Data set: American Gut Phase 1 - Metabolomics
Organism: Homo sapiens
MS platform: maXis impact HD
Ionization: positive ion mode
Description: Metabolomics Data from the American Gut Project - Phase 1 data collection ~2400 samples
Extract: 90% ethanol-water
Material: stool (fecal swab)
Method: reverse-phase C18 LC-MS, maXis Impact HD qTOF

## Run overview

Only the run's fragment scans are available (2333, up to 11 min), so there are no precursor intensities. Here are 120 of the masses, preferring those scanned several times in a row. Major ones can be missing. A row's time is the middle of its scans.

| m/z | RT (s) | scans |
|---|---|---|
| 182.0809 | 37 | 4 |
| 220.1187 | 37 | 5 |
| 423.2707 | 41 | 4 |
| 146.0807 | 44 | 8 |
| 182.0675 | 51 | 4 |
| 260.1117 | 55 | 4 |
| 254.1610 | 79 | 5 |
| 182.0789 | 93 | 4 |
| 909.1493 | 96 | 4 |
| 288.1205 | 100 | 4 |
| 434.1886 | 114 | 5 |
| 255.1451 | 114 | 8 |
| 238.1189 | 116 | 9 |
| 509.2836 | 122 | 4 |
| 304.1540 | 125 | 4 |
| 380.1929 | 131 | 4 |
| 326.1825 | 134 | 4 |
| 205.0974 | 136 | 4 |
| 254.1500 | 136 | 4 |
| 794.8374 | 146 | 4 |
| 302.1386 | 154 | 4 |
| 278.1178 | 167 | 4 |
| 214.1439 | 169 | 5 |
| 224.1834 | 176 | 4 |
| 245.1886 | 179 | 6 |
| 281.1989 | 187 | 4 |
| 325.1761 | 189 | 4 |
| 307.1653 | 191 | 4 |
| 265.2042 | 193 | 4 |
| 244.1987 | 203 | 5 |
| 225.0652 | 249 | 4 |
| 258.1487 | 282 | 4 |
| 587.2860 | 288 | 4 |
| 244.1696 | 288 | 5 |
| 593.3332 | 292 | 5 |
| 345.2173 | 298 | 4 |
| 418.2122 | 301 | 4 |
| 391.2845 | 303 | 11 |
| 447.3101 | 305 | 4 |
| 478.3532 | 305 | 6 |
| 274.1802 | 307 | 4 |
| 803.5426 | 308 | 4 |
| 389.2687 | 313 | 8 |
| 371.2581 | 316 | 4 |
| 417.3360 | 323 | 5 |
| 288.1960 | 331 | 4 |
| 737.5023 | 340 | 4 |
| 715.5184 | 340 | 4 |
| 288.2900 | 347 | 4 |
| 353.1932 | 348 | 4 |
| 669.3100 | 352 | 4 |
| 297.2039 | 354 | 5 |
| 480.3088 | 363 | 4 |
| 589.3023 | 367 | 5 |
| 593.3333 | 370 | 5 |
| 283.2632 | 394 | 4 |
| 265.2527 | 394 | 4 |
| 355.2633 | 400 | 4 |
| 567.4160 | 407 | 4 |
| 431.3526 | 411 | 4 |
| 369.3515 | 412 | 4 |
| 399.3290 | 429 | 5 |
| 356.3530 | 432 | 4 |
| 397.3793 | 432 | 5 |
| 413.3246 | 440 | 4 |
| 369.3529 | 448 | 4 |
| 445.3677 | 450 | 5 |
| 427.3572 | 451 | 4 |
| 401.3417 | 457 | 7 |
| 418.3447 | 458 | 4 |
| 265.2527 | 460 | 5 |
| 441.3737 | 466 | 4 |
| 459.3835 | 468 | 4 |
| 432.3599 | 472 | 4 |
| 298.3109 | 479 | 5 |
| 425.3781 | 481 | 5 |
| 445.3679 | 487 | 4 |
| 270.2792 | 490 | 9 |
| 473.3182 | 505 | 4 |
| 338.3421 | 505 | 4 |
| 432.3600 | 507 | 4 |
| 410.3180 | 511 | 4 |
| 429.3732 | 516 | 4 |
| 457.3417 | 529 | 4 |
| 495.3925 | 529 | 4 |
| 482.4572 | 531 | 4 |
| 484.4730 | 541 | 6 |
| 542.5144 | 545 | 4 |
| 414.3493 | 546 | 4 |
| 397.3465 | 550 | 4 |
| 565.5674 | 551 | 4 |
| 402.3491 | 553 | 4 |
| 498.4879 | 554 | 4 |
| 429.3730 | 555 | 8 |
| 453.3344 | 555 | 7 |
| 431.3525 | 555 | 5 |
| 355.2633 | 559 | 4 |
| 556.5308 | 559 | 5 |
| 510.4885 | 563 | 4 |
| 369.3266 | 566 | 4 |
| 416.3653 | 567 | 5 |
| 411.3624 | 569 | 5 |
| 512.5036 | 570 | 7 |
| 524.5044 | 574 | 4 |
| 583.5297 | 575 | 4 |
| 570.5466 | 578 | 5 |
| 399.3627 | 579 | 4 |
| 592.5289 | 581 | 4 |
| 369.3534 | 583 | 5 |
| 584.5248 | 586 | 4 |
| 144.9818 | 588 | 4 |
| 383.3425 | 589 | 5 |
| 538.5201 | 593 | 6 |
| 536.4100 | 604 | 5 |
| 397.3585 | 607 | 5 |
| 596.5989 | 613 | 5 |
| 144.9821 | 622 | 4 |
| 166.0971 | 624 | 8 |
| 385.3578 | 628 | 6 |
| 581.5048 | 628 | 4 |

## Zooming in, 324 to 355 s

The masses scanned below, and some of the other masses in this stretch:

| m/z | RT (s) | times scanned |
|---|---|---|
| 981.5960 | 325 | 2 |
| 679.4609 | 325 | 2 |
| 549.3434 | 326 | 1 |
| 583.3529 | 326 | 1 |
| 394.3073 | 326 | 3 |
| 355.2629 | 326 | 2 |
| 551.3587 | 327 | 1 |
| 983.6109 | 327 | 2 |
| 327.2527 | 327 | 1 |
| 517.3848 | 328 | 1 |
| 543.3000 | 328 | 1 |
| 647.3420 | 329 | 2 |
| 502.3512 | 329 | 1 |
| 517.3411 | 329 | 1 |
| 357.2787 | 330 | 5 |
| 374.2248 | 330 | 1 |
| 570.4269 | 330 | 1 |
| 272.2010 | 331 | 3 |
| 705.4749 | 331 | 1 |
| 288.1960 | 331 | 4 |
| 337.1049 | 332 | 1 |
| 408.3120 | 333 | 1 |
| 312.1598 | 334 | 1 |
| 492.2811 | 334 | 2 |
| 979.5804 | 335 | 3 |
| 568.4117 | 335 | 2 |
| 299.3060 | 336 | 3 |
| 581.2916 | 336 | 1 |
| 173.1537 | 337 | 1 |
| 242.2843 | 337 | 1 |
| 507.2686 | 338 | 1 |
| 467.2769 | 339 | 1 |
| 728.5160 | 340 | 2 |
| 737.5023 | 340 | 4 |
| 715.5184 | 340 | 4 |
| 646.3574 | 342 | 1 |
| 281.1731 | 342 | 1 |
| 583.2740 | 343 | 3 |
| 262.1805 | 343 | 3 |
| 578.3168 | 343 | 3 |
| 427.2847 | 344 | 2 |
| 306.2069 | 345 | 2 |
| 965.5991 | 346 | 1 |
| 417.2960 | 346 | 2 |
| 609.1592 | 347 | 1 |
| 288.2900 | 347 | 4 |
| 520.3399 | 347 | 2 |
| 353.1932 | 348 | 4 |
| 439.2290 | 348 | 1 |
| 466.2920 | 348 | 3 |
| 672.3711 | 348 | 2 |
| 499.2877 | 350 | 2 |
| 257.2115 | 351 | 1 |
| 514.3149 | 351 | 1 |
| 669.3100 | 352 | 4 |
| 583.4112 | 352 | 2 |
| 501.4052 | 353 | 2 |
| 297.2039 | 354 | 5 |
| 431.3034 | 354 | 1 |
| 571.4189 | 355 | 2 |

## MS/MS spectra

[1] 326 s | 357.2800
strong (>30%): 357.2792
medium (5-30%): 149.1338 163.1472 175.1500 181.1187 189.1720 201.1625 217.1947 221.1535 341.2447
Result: Ion formula probably C24H37O2+. Possibly formed in the source.

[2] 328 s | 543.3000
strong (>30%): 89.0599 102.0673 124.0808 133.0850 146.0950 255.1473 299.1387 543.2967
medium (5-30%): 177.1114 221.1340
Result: Fragments with one fitting formula: 89.0599 C4H9O2+. Commonly read as 89.0599 (polyethylene glycol unit), though other structures fit.

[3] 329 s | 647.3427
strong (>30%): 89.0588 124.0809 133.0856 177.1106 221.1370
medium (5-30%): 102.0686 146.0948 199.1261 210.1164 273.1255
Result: Unknown.

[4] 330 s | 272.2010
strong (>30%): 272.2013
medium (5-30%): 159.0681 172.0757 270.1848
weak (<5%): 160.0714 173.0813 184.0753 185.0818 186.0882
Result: Tentative formulas, best first: C18H26NO+ 0.82. The first would be C18H25NO as [M+H]+.

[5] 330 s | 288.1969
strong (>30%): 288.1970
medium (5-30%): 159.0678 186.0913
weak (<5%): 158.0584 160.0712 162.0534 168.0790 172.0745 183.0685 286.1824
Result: Ion formula probably C18H26NO2+.

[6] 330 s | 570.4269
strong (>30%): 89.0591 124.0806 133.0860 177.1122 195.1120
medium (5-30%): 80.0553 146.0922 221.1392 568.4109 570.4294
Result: Fragments with one fitting formula: 146.0922 C5H12N3O2+, 89.0591 C4H9O2+. Commonly read as 89.0591 (polyethylene glycol unit), though other structures fit.

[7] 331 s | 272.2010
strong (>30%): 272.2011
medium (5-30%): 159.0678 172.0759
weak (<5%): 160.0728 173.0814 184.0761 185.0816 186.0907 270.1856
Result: [M+H]+ of C18H25NO; best candidate, uncertain: 2-Nonylquinolin-4(1h)-One, CCCCCCCCCc1cc(=O)c2ccccc2[nH]1. (p = 0.65). Likely class: Quinolines and derivatives.
Candidates for C18H25NO [M+H]+, with the chance of each: 2-Nonylquinolin-4(1h)-One, CCCCCCCCCc1cc(=O)c2ccccc2[nH]1: 0.65 | 3-methyl-2-octyl-1H-quinolin-4-one, CCCCCCCCc1[nH]c2ccccc2c(=O)c1C: 0.04 | none of these: 0.31
Assigned peaks: 159.0678 C10H9NO+• | 172.0759 C11H10NO+ (loss of C7H16) | 186.0907 C12H12NO+ (loss of C6H14) | 272.2011 C18H26NO+ (precursor)

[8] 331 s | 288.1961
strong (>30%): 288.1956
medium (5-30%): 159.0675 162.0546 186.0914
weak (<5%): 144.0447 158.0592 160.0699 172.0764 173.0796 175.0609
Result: Composition C18H26NO2+; not identified further. (p = 1.00). Likely class: Quinolines and derivatives.
Assigned peaks: 144.0447 C9H6NO+ (loss of C9H20O) | 158.0592 C10H8NO+ (loss of C8H18O) | 159.0675 C10H9NO+• | 162.0546 C9H8NO2+ (loss of C9H18) | 172.0764 C11H10NO+ (loss of C7H16O) | 186.0914 C12H12NO+ (loss of C6H14O) | 288.1956 C18H26NO2+ (precursor)

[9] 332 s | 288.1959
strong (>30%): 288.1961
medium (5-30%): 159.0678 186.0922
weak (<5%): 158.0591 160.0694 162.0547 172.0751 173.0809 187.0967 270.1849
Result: Composition C18H26NO2+; not identified further. This scan alone may not settle the call. (p = 0.93).
Assigned peaks: 158.0591 C10H8NO+ (loss of C8H18O) | 159.0678 C10H9NO+• | 162.0547 C9H8NO2+ (loss of C9H18) | 172.0751 C11H10NO+ (loss of C7H16O) | 270.1849 C18H24NO+ (loss of H2O) | 288.1961 C18H26NO2+ (precursor)

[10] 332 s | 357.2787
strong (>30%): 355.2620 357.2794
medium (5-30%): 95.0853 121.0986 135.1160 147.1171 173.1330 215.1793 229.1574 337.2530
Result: Composition C24H37O2+; not identified further.

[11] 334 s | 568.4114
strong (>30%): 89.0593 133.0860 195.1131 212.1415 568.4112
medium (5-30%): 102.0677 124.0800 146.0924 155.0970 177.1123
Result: Fragments with one fitting formula: 146.0924 C5H12N3O2+, 89.0593 C4H9O2+. Commonly read as 89.0593 (polyethylene glycol unit), though other structures fit.

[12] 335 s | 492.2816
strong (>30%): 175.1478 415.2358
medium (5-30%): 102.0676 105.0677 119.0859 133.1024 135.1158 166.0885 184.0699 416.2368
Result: Composition C23H42NO10+; not identified further. This scan alone may not settle the call.

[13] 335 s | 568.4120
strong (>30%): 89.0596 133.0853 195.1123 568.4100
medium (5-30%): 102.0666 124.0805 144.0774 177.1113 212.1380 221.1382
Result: Fragments with one fitting formula: 89.0596 C4H9O2+. Commonly read as 89.0596 (polyethylene glycol unit), though other structures fit.

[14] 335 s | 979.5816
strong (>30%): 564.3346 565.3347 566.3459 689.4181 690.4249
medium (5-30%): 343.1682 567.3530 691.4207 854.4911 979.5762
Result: Unassigned.

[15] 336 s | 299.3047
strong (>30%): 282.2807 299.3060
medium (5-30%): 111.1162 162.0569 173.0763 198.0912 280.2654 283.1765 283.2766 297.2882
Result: Composition C18H39N2O+; not identified further. This scan alone may not settle the call.

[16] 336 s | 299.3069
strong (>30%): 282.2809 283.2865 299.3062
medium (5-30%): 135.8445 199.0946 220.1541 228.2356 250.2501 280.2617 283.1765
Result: Composition C18H39N2O+; not identified further. This scan alone may not settle the call.

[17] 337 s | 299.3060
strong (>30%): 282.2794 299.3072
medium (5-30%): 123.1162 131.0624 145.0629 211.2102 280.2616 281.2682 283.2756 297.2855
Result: Precursor loses NH3 to 282.2794. Tentative formulas, best first: C18H39N2O+ 0.48. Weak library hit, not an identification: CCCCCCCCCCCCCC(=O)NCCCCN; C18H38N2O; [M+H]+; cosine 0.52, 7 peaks.

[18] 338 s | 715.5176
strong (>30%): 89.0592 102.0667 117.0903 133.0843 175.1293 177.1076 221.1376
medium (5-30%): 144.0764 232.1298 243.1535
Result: Ion formula probably C36H75O13+. This scan alone may not settle the call.

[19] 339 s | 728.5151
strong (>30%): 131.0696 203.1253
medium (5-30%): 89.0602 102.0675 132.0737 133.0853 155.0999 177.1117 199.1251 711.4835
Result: Ion formula probably C36H74NO13+. The call may need more than this one scan. (p = 0.64).
Candidates for C36H70O13 [M+NH4]+, with the chance of each: CCCCCCCCCC(=O)OCCOCCOCCOCCOCCOCCOCCOCCOCCOCCOC(=O)CCCCC: 0.09 | CCCCC(CC)C(=O)OCCOCCOCCOCCOCCOCCOCCOCCOCCOCCOC(=O)C(CC)CCCC: 0.06 | CCCCCCCC(=O)OCCOCCOCCOCCOCCOCCOCCOCCOCCOCCOC(=O)C(CC)CCCC: 0.03 | none of these: 0.82
Assigned peaks: 89.0602 C4H9O2+ | 131.0696 C6H11O3+

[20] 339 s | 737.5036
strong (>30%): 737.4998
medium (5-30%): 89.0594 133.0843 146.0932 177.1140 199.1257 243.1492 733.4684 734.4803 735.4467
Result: Ion formula probably C36H74NaO13+. This ion alone may not settle the call.

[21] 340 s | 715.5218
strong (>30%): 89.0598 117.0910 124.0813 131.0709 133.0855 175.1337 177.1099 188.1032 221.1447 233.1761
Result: Ion formula probably C36H75O13+.

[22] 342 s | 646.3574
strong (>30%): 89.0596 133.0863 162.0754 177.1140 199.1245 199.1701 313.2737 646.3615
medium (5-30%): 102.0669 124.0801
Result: Fragments with one fitting formula: 89.0596 C4H9O2+. Commonly read as 89.0596 (polyethylene glycol unit), though other structures fit.

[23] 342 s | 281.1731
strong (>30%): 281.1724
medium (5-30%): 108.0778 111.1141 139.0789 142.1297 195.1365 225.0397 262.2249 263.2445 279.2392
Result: Ion formula probably C14H26NaO4+. This scan alone may not settle the call.

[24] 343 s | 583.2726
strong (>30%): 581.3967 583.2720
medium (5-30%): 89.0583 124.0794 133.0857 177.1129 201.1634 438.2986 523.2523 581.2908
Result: Ion formula probably C27H44NaO12+. This scan alone may not settle the call. (p = 0.84).
Assigned peaks: 201.1634 C15H21+ | 438.2986 C25H42O6+• | 583.2720 C27H44NaO12+ (precursor)

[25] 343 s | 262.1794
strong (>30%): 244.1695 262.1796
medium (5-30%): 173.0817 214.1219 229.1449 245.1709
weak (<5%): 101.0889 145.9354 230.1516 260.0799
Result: Composition C16H24NO2+; not identified further. This scan alone may not settle the call. (p = 0.94).
Assigned peaks: 214.1219 C14H16NO+ | 229.1449 C15H19NO+• | 244.1695 C16H22NO+ (loss of H2O) | 262.1796 C16H24NO2+ (precursor)

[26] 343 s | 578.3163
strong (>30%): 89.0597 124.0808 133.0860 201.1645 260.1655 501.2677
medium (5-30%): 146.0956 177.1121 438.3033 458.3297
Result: Ion formula probably C27H48NO12+. This scan alone may not settle the call. (p = 0.85).
Assigned peaks: 89.0597 C4H9O2+ | 201.1645 C15H21+ | 501.2677 C25H41O10+ (loss of C2H7NO2)

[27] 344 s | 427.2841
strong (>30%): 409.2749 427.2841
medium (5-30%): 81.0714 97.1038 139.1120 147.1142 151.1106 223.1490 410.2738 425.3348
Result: Fragments with one fitting formula: 139.1120 C9H15O+.

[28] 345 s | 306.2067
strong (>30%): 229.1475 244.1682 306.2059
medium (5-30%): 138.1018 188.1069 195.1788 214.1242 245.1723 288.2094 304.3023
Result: Ion formula probably C18H28NO3+. This scan alone may not settle the call.

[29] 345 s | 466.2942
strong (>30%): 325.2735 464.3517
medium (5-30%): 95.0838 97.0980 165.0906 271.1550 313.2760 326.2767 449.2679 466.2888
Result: Lipid: LPE 17:1 (C22H44NO7P, [M+H]+). Double-bond position and branching are not determined.
Assigned peaks: 165.0906 C10H13O2+ | 325.2735 C20H37O3+ (loss of C2H8NO4P) | 466.2888 C22H45NO7P+ (precursor)

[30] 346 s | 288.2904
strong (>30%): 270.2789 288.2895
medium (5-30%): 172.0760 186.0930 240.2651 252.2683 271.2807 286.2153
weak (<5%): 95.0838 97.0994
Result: Ion formula probably C17H38NO2+. (p = 0.83).
Assigned peaks: 252.2683 C17H34N+ (loss of 2 H2O) | 270.2789 C17H36NO+ (loss of H2O) | 288.2895 C17H38NO2+ (precursor)

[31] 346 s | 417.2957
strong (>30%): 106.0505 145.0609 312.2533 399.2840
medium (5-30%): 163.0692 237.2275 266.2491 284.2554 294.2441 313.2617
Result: Likely formula C21H40N2O6 ([M+H]+, ion C21H41N2O6+). This scan alone may not settle the call. (p = 0.85).
Candidates for C21H40N2O6 [M+H]+, with the chance of each: CCCCCCCCCCCCCC(O)CC(=O)NCC(=O)NC(CO)C(=O)O (in silico): 0.13 | CC(C)CCCCCCCCCCC(O)CC(=O)NCC(=O)NC(CO)C(=O)O (in silico): 0.03 | none of these: 0.84
Assigned peaks: 106.0505 C3H8NO3+ | 145.0609 C5H9N2O3+ | 312.2533 C18H34NO3+ (loss of C3H7NO3) | 399.2840 C21H39N2O5+ (loss of H2O)

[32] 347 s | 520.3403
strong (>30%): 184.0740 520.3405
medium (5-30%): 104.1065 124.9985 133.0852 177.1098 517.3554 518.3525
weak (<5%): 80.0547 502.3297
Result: Lipid: LPC 18:2 (C26H50NO7P, [M+H]+).
Assigned peaks: 104.1065 C5H14NO+ | 184.0740 C5H15NO4P+ | 502.3297 C26H49NO6P+ (loss of H2O) | 520.3405 C26H51NO7P+ (precursor)

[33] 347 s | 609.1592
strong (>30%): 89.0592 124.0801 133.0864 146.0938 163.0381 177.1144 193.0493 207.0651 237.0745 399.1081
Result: Composition C31H29O13+; not identified further. This scan alone may not settle the call.

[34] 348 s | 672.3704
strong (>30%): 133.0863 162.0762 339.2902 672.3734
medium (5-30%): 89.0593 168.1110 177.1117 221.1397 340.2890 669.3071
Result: Fragments with one fitting formula: 162.0762 C6H12NO4+, 89.0593 C4H9O2+. Commonly read as 89.0593 (polyethylene glycol unit), though other structures fit.

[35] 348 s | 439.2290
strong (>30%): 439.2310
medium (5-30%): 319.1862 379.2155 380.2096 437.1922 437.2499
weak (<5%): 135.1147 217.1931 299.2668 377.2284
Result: Ion formula probably C21H36NaO8+. This scan alone may not settle the call.

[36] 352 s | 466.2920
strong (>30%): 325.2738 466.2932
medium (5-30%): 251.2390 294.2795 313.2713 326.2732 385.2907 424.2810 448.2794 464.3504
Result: Lipid: LPE 17:1 (C22H44NO7P, [M+H]+).
Assigned peaks: 294.2795 C19H36NO+ (loss of C3H9O6P) | 325.2738 C20H37O3+ (loss of C2H8NO4P) | 424.2810 C20H43NO6P+ (loss of C2H2O) | 466.2932 C22H45NO7P+ (precursor)

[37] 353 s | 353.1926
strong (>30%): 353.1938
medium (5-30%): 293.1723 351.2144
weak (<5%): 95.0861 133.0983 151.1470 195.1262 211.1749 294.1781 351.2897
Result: Composition C17H30NaO6+; not identified further. This scan alone may not settle the call.

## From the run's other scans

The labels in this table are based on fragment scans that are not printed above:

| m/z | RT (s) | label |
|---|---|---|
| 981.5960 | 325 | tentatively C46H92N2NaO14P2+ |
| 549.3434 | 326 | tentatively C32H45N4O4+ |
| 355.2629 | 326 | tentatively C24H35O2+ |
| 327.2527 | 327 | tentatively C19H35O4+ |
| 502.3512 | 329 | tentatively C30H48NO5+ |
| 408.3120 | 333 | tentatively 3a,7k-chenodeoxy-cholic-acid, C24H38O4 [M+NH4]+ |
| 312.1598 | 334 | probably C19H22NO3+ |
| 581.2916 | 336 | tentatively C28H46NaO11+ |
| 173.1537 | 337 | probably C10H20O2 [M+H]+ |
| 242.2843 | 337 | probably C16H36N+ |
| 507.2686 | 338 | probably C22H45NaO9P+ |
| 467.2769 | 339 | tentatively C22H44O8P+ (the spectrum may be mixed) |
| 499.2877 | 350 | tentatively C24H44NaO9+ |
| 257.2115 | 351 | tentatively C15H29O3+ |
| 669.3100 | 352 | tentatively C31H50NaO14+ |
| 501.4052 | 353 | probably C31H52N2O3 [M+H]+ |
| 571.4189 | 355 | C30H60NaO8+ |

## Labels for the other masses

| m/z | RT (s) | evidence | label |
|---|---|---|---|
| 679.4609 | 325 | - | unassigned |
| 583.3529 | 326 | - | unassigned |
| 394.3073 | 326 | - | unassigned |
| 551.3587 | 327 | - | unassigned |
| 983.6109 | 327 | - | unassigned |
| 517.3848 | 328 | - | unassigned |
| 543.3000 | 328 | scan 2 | unassigned |
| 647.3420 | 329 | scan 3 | unassigned |
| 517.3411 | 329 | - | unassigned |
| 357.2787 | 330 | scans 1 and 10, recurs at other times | tentatively C24H37O2+ (perhaps background, or a peak's tail) |
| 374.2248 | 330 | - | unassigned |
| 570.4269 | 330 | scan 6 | unassigned |
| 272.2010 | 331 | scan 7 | tentatively 2-Nonylquinolin-4(1h)-One, C18H25NO [M+H]+ |
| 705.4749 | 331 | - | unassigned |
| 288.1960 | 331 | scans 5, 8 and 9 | tentatively C18H26NO2+ |
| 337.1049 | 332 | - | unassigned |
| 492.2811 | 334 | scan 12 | probably C23H42NO10+ |
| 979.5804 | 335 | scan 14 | unassigned |
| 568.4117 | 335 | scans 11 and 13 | unassigned |
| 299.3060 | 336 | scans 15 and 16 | probably C18H39N2O+ |
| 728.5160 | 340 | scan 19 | tentatively C36H74NO13+ |
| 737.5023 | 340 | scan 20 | tentatively C36H74NaO13+ |
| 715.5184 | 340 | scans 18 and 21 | tentatively C36H75O13+ |
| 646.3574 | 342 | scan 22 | unassigned |
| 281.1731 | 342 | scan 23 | tentatively C14H26NaO4+ |
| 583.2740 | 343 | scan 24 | tentatively C27H44NaO12+ |
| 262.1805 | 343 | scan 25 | probably C16H24NO2+ |
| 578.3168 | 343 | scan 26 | tentatively C27H48NO12+ |
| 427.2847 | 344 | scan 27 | unassigned |
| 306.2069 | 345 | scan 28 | tentatively C18H28NO3+ |
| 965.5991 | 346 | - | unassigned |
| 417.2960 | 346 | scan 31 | probably C21H40N2O6 [M+H]+ |
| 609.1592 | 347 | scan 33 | probably C31H29O13+ |
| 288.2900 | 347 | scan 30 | tentatively C17H38NO2+ |
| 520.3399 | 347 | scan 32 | LPC 18:2, C26H50NO7P [M+H]+ |
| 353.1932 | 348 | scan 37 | probably C17H30NaO6+ |
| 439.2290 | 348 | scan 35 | tentatively C21H36NaO8+ |
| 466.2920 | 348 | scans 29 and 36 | LPE 17:1, C22H44NO7P [M+H]+ |
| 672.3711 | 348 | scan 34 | unassigned |
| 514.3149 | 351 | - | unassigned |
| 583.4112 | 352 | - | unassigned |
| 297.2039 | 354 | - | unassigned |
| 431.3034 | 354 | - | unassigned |